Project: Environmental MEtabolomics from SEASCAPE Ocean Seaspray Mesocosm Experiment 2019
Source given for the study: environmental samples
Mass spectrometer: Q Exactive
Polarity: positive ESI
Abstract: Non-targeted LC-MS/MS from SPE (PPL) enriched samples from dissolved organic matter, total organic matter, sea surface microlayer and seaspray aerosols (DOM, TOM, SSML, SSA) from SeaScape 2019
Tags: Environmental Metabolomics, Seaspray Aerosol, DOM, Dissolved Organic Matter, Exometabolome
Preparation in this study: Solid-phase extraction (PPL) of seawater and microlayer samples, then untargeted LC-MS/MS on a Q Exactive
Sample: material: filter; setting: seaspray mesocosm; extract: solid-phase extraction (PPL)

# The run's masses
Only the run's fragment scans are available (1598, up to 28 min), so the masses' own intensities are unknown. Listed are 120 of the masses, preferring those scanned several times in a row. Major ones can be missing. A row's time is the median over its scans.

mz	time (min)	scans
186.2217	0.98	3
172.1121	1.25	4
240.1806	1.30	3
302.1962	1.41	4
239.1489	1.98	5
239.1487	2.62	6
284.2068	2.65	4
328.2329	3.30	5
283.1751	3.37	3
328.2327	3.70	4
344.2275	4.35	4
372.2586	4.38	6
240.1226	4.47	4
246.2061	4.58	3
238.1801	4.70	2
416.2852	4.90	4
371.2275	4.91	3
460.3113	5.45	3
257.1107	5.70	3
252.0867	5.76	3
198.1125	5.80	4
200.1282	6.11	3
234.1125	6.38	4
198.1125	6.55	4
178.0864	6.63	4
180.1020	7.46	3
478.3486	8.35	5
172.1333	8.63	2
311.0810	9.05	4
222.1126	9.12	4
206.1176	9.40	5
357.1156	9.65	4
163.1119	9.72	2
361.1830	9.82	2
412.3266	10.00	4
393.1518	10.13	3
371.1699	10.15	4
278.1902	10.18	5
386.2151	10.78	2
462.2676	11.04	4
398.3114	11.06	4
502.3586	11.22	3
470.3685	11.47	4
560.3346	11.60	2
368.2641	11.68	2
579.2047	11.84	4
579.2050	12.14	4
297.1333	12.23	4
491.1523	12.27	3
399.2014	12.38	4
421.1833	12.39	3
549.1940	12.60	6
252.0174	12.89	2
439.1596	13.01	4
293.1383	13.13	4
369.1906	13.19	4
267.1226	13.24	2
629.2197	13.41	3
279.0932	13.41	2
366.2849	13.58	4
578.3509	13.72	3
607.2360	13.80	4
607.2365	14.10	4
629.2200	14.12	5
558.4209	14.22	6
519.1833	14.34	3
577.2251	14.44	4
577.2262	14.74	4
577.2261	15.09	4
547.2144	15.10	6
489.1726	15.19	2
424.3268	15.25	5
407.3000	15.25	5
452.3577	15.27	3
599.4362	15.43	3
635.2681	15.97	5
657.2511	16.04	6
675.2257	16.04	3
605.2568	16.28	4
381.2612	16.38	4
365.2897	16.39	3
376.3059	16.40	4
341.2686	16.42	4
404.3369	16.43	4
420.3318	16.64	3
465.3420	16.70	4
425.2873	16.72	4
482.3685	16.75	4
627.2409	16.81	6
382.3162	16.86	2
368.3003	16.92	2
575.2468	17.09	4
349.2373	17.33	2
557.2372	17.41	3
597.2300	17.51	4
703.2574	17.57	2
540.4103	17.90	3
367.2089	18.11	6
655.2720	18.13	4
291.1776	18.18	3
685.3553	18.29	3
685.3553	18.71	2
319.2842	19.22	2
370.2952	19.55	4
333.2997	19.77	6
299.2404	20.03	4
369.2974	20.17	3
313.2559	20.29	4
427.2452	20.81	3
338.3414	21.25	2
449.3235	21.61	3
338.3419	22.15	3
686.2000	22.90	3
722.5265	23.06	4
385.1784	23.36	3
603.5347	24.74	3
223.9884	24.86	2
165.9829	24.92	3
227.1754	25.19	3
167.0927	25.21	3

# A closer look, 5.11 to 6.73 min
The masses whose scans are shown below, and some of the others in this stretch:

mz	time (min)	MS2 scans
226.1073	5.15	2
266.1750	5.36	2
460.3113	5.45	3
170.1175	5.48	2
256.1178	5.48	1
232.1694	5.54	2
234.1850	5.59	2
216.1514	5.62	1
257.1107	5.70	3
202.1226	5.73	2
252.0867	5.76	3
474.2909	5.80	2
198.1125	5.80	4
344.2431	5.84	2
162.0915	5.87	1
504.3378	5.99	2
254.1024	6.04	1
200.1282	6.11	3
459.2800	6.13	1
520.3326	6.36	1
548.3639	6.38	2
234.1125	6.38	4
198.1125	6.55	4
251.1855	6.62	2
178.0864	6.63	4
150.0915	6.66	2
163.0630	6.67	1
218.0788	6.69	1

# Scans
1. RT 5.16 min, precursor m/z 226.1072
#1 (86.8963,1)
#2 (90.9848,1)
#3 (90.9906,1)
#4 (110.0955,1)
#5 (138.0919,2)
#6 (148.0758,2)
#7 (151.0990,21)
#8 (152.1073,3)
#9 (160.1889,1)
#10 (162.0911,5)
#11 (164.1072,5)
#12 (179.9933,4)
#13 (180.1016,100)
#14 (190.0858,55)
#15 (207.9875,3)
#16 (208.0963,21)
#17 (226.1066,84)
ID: C11H16NO4+; most likely C11H15NO4 as [M+H]+. No structure assigned.
Peak assignments:
- 226.1066 = C11H16NO4+ precursor
- 208.0963 = C11H14NO3+ (loss of H2O)
- 190.0858 = C11H12NO2+ (loss of 2 H2O)
- 180.1016 = C10H14NO2+ (loss of CH2O2)
- 164.1072 = C10H14NO+ (loss of CH2O3)
- 162.0911 = C10H12NO+ (loss of CH2O2 + H2O)
- 151.0990 = C9H13NO+•

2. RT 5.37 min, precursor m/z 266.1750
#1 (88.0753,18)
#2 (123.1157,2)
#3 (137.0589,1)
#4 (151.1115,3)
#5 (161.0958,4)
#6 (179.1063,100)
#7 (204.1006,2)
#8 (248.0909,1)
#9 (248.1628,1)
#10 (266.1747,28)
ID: Ion formula C15H24NO3+; adduct and structure open.
Peak assignments:
- 266.1747 = C15H24NO3+ precursor
- 179.1063 = C11H15O2+ (loss of C4H9NO)
- 88.0753 = C4H10NO+

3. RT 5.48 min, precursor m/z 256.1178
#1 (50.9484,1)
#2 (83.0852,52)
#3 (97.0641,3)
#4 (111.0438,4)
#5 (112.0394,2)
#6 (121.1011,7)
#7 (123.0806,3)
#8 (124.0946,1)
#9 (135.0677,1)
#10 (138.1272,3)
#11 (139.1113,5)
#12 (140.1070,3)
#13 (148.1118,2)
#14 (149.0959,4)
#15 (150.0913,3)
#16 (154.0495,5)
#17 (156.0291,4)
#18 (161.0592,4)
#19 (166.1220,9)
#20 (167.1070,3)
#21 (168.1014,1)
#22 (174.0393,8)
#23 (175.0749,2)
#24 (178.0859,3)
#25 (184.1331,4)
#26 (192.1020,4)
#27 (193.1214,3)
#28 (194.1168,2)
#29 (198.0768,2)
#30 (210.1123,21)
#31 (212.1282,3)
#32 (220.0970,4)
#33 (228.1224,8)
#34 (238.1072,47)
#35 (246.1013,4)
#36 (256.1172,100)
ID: C12H18NO5+; most likely C12H17NO5 as [M+H]+. No structure assigned.
Candidates for C12H17NO5 [M+H]+, with the chance of each:
- Rubrobramide, CC(C)CC12NC(=O)C3(O)C(=O)CC(C)(OC13)O2: 10%
- none of these: 90%
Peak assignments:
- 256.1172 = C12H18NO5+ precursor
- 238.1072 = C12H16NO4+ (loss of H2O)
- 228.1224 = C11H18NO4+ (loss of CO)
- 220.0970 = C12H14NO3+ (loss of 2 H2O)
- 212.1282 = C11H18NO3+ (loss of CO2)
- 210.1123 = C11H16NO3+ (loss of CH2O2)
- 194.1168 = C11H16NO2+ (loss of CH2O3)
- 192.1020 = C11H14NO2+ (loss of CH2O2 + H2O)
- 184.1331 = C10H18NO2+ (loss of C2O3)
- 178.0859 = C10H12NO2+ (loss of C2H6O3)
- 175.0749 = C11H11O2+
- 174.0393 = C6H8NO5+ (loss of C6H10)
- 167.1070 = C10H15O2+ (loss of C2H3NO3)
- 166.1220 = C10H16NO+ (loss of C2H2O4)
- 161.0592 = C10H9O2+
- 156.0291 = C6H6NO4+
- 154.0495 = C7H8NO3+
- 150.0913 = C9H12NO+
- 149.0959 = C10H13O+
- 140.1070 = C8H14NO+
- 139.1113 = C9H15O+
- 138.1272 = C9H16N+
- 123.0806 = C8H11O+
- 121.1011 = C9H13+
- 111.0438 = C6H7O2+
- 97.0641 = C6H9O+
- 83.0852 = C6H11+

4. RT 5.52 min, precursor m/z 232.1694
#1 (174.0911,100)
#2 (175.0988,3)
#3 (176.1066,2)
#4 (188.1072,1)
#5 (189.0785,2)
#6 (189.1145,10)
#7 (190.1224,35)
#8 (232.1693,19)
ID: C15H22NO+; most likely C15H21NO as [M+H]+. No structure assigned.
Peak assignments:
- 232.1693 = C15H22NO+ precursor
- 190.1224 = C12H16NO+ (loss of C3H6)
- 189.1145 = C12H15NO+•
- 174.0911 = C11H12NO+ (loss of C4H10)

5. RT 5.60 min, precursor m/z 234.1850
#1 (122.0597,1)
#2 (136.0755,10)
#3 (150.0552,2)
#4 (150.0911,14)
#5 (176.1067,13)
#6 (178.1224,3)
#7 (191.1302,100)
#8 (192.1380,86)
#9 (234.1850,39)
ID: C15H24NO+; most likely C15H23NO as [M+H]+. No structure assigned.
Peak assignments:
- 234.1850 = C15H24NO+ precursor
- 192.1380 = C12H18NO+ (loss of C3H6)
- 191.1302 = C12H17NO+•
- 176.1067 = C11H14NO+ (loss of C4H10)
- 150.0911 = C9H12NO+ (loss of C6H12)
- 136.0755 = C8H10NO+ (loss of C7H14)

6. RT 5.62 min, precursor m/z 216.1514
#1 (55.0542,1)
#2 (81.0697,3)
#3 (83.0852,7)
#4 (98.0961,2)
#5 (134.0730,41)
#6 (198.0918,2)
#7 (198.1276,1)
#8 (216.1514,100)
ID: C12H23ClN+; most likely C12H22ClN as [M+H]+. No structure assigned.
Candidates for C12H22ClN [M+H]+, with the chance of each:
- 2-chloro-N-cyclohexylcyclohexan-1-amine, ClC1CCCCC1NC1CCCCC1: 36%
- 4-chloro-N-cyclohexylcyclohexan-1-amine, ClC1CCC(NC2CCCCC2)CC1: 6%
- N-[(3-chlorocyclopentyl)methyl]cyclohexanamine, ClC1CCC(CNC2CCCCC2)C1: 5%
- N-[(2-chlorocyclopentyl)methyl]cyclohexanamine, ClC1CCCC1CNC1CCCCC1: 4%
- none of these: 49%
Peak assignments:
- 216.1514 = C12H23ClN+ precursor
- 134.0730 = C6H13ClN+ (loss of C6H10)
- 98.0961 = C6H12N+
- 83.0852 = C6H11+
- 81.0697 = C6H9+

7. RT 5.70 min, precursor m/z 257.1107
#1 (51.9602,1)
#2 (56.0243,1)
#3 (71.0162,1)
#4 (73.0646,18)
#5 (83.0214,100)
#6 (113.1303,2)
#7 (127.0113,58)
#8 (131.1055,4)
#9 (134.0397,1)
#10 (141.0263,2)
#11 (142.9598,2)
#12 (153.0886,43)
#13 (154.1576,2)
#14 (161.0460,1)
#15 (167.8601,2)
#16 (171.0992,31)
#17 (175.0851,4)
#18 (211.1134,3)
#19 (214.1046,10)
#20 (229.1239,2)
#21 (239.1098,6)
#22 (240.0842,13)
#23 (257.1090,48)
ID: C9H18N2NaO5+; most likely C9H18N2O5 as [M+Na]+. No structure assigned. Class: Carboxylic acids and derivatives.
Peak assignments:
- 257.1090 = C9H18N2NaO5+ precursor
- 240.0842 = C9H15NNaO5+ (loss of NH3)
- 214.1046 = C8H17NNaO4+ (loss of HNCO)
- 171.0992 = C7H16NaO3+ (loss of C2H2N2O2)
- 153.0886 = C7H14NaO2+
- 127.0113 = C2H4N2NaO3+
- 73.0646 = C4H9O+

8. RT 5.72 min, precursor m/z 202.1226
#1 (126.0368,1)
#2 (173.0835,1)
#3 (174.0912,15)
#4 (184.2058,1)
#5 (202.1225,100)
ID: Ion formula C13H16NO+; adduct and structure open.
Candidates for C13H15NO [M+H]+, with the chance of each:
- 6-ethoxy-2,4-dimethylquinoline, CCOc1ccc2nc(C)cc(C)c2c1: 13%
- none of these: 87%
Peak assignments:
- 202.1225 = C13H16NO+ precursor
- 174.0912 = C11H12NO+ (loss of C2H4)

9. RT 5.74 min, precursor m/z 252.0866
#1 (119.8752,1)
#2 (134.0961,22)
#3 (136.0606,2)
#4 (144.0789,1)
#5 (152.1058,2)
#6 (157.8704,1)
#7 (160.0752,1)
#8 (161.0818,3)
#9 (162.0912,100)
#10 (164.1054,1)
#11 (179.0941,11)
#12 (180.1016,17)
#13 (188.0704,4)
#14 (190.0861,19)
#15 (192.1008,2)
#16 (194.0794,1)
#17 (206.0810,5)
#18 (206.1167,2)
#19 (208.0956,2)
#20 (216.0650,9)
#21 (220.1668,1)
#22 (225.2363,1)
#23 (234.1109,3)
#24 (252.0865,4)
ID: C12H14NO5+; most likely C12H13NO5 as [M+H]+. No structure assigned.
Peak assignments:
- 252.0865 = C12H14NO5+ precursor
- 216.0650 = C12H10NO3+ (loss of 2 H2O)
- 206.0810 = C11H12NO3+ (loss of CH2O2)
- 190.0861 = C11H12NO2+ (loss of CH2O3)
- 188.0704 = C11H10NO2+ (loss of CH2O2 + H2O)
- 180.1016 = C10H14NO2+ (loss of C2O3)
- 179.0941 = C10H13NO2+•
- 162.0912 = C10H12NO+ (loss of C2H2O4)
- 134.0961 = C9H12N+

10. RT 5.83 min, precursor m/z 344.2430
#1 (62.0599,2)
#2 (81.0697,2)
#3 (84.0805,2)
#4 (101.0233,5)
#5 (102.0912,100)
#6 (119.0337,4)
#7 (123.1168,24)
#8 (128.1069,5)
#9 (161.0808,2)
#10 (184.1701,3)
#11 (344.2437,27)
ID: C18H34NO5+; most likely C18H33NO5 as [M+H]+. No structure assigned. Class: Fatty Acyls.
Candidates for C18H33NO5 [M+H]+, with the chance of each:
- CCCOC(=O)CCC(=O)OC1CC(C)(C)N(CCO)C(C)(C)C1 (in silico): 7%
- CC(C)OC(=O)CCC(=O)OC1CC(C)(C)N(CCO)C(C)(C)C1 (in silico): 4%
- none of these: 89%
Peak assignments:
- 344.2437 = C18H34NO5+ precursor
- 128.1069 = C7H14NO+
- 123.1168 = C9H15+
- 102.0912 = C5H12NO+
- 101.0233 = C4H5O3+

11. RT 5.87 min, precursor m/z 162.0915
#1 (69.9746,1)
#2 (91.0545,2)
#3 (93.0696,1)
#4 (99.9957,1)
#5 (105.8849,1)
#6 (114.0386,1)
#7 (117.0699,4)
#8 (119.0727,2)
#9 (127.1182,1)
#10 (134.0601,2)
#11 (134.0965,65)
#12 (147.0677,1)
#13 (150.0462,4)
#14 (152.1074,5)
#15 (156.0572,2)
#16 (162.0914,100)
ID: Ion formula C10H12NO+; adduct and structure open.
Peak assignments:
- 162.0914 = C10H12NO+ precursor
- 134.0965 = C9H12N+ (loss of CO)
- 117.0699 = C9H9+ (loss of CH3NO)

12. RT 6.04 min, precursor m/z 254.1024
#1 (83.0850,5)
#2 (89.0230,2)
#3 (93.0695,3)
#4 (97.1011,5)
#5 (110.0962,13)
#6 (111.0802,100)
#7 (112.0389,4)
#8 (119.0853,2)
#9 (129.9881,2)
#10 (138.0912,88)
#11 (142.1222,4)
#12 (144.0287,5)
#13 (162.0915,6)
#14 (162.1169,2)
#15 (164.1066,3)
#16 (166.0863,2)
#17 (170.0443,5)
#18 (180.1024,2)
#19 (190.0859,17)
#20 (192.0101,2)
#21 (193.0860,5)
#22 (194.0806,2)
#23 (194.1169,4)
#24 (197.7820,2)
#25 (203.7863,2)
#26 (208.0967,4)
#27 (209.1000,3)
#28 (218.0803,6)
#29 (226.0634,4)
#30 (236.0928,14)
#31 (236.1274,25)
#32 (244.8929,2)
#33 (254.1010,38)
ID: Ion formula C12H16NO5+; adduct and structure open.
Peak assignments:
- 254.1010 = C12H16NO5+ precursor
- 218.0803 = C12H12NO3+ (loss of 2 H2O)
- 208.0967 = C11H14NO3+ (loss of CH2O2)
- 193.0860 = C11H13O3+ (loss of CH3NO2)
- 190.0859 = C11H12NO2+ (loss of CH2O2 + H2O)
- 170.0443 = C7H8NO4+ (loss of C5H8O)
- 162.0915 = C10H12NO+ (loss of C2H4O4)
- 144.0287 = C5H6NO4+
- 138.0912 = C8H12NO+
- 112.0389 = C5H6NO2+
- 111.0802 = C7H11O+
- 110.0962 = C7H12N+
- 97.1011 = C7H13+
- 83.0850 = C6H11+

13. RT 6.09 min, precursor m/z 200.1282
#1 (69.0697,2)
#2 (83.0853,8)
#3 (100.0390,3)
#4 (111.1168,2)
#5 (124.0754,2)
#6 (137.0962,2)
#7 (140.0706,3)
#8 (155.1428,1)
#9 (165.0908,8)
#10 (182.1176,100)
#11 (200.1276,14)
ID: Ion formula C10H18NO3+; adduct and structure open.
Peak assignments:
- 200.1276 = C10H18NO3+ precursor
- 182.1176 = C10H16NO2+ (loss of H2O)
- 165.0908 = C10H13O2+ (loss of H2O + NH3)
- 83.0853 = C6H11+

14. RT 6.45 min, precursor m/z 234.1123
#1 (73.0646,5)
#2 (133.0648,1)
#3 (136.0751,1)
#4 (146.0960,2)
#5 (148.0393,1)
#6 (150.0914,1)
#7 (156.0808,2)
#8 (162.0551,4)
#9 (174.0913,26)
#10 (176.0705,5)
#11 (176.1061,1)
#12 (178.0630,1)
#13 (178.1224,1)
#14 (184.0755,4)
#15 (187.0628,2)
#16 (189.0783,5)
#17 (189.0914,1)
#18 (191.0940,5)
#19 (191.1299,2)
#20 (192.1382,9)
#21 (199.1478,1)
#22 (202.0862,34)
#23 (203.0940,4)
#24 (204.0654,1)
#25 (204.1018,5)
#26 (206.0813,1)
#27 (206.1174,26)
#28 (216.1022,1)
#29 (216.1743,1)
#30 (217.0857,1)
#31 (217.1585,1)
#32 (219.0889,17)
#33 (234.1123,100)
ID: Ion formula C13H16NO3+; adduct and structure open.
Peak assignments:
- 234.1123 = C13H16NO3+ precursor
- 219.0889 = C12H13NO3+•
- 217.0857 = C13H13O3+ (loss of NH3)
- 206.1174 = C12H16NO2+ (loss of CO)
- 204.1018 = C12H14NO2+ (loss of CH2O)
- 203.0940 = C12H13NO2+•
- 202.0862 = C12H12NO2+ (loss of CH4O)
- 191.0940 = C11H13NO2+•
- 189.0783 = C11H11NO2+•
- 184.0755 = C12H10NO+
- 176.0705 = C10H10NO2+ (loss of C3H6O)
- 174.0913 = C11H12NO+ (loss of C2H4O2)
- 162.0551 = C9H8NO2+ (loss of C4H8O)
- 156.0808 = C11H10N+ (loss of C2H6O3)
- 146.0960 = C10H12N+ (loss of C3H4O3)
- 73.0646 = C4H9O+

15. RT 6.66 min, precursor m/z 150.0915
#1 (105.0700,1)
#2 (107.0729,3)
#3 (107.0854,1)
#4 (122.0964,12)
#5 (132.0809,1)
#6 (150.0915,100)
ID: Ion formula C9H12NO+; adduct and structure open.
Peak assignments:
- 150.0915 = C9H12NO+ precursor
- 132.0809 = C9H10N+ (loss of H2O)
- 122.0964 = C8H12N+ (loss of CO)
- 107.0854 = C8H11+ (loss of HNCO)
- 107.0729 = C7H9N+•
- 105.0700 = C8H9+ (loss of CH3NO)

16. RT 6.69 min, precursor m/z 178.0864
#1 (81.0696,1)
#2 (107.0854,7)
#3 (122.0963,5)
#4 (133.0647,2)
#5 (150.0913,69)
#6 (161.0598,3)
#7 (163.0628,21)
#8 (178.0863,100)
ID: C10H12NO2+; most likely C10H11NO2 as [M+H]+. No structure assigned.
Peak assignments:
- 178.0863 = C10H12NO2+ precursor
- 163.0628 = C9H9NO2+•
- 150.0913 = C9H12NO+ (loss of CO)
- 122.0963 = C8H12N+ (loss of C2O2)
- 107.0854 = C8H11+ (loss of C2HNO2)

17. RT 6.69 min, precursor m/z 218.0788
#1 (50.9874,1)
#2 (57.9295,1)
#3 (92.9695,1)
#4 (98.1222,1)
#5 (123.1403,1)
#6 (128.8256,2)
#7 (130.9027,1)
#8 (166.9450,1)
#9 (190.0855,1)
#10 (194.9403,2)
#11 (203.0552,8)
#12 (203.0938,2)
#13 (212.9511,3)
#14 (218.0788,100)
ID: Ion formula C10H13NNaO3+; adduct and structure open. Another ion of the same compound would help confirm this.

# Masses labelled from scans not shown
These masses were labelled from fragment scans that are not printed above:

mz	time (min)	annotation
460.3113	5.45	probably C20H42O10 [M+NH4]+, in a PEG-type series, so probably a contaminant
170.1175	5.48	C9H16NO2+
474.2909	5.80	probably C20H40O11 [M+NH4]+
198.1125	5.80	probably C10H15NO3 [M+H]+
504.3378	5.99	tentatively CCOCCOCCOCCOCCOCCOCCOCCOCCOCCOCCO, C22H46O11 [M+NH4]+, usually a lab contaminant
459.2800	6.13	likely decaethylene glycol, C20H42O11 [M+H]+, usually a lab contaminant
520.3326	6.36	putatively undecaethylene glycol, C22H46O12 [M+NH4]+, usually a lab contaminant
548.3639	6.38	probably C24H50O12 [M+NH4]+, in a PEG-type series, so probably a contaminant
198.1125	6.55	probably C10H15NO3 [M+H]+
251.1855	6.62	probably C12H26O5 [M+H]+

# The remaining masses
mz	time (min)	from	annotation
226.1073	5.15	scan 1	probably C11H15NO4 [M+H]+
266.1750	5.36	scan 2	C15H24NO3+
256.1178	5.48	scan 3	probably C12H17NO5 [M+H]+
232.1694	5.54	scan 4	probably C15H21NO [M+H]+
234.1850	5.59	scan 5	probably C15H23NO [M+H]+
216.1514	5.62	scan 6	probably C12H22ClN [M+H]+
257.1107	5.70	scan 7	probably C9H18N2O5 [M+Na]+
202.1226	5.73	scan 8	C13H16NO+
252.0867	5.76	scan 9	probably C12H13NO5 [M+H]+
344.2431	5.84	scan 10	probably C18H33NO5 [M+H]+
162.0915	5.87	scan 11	C10H12NO+
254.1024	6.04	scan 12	C12H16NO5+
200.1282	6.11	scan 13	C10H18NO3+
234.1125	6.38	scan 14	C13H16NO3+
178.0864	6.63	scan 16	probably C10H11NO2 [M+H]+
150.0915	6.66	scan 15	C9H12NO+
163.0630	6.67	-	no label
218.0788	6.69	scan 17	probably C10H13NNaO3+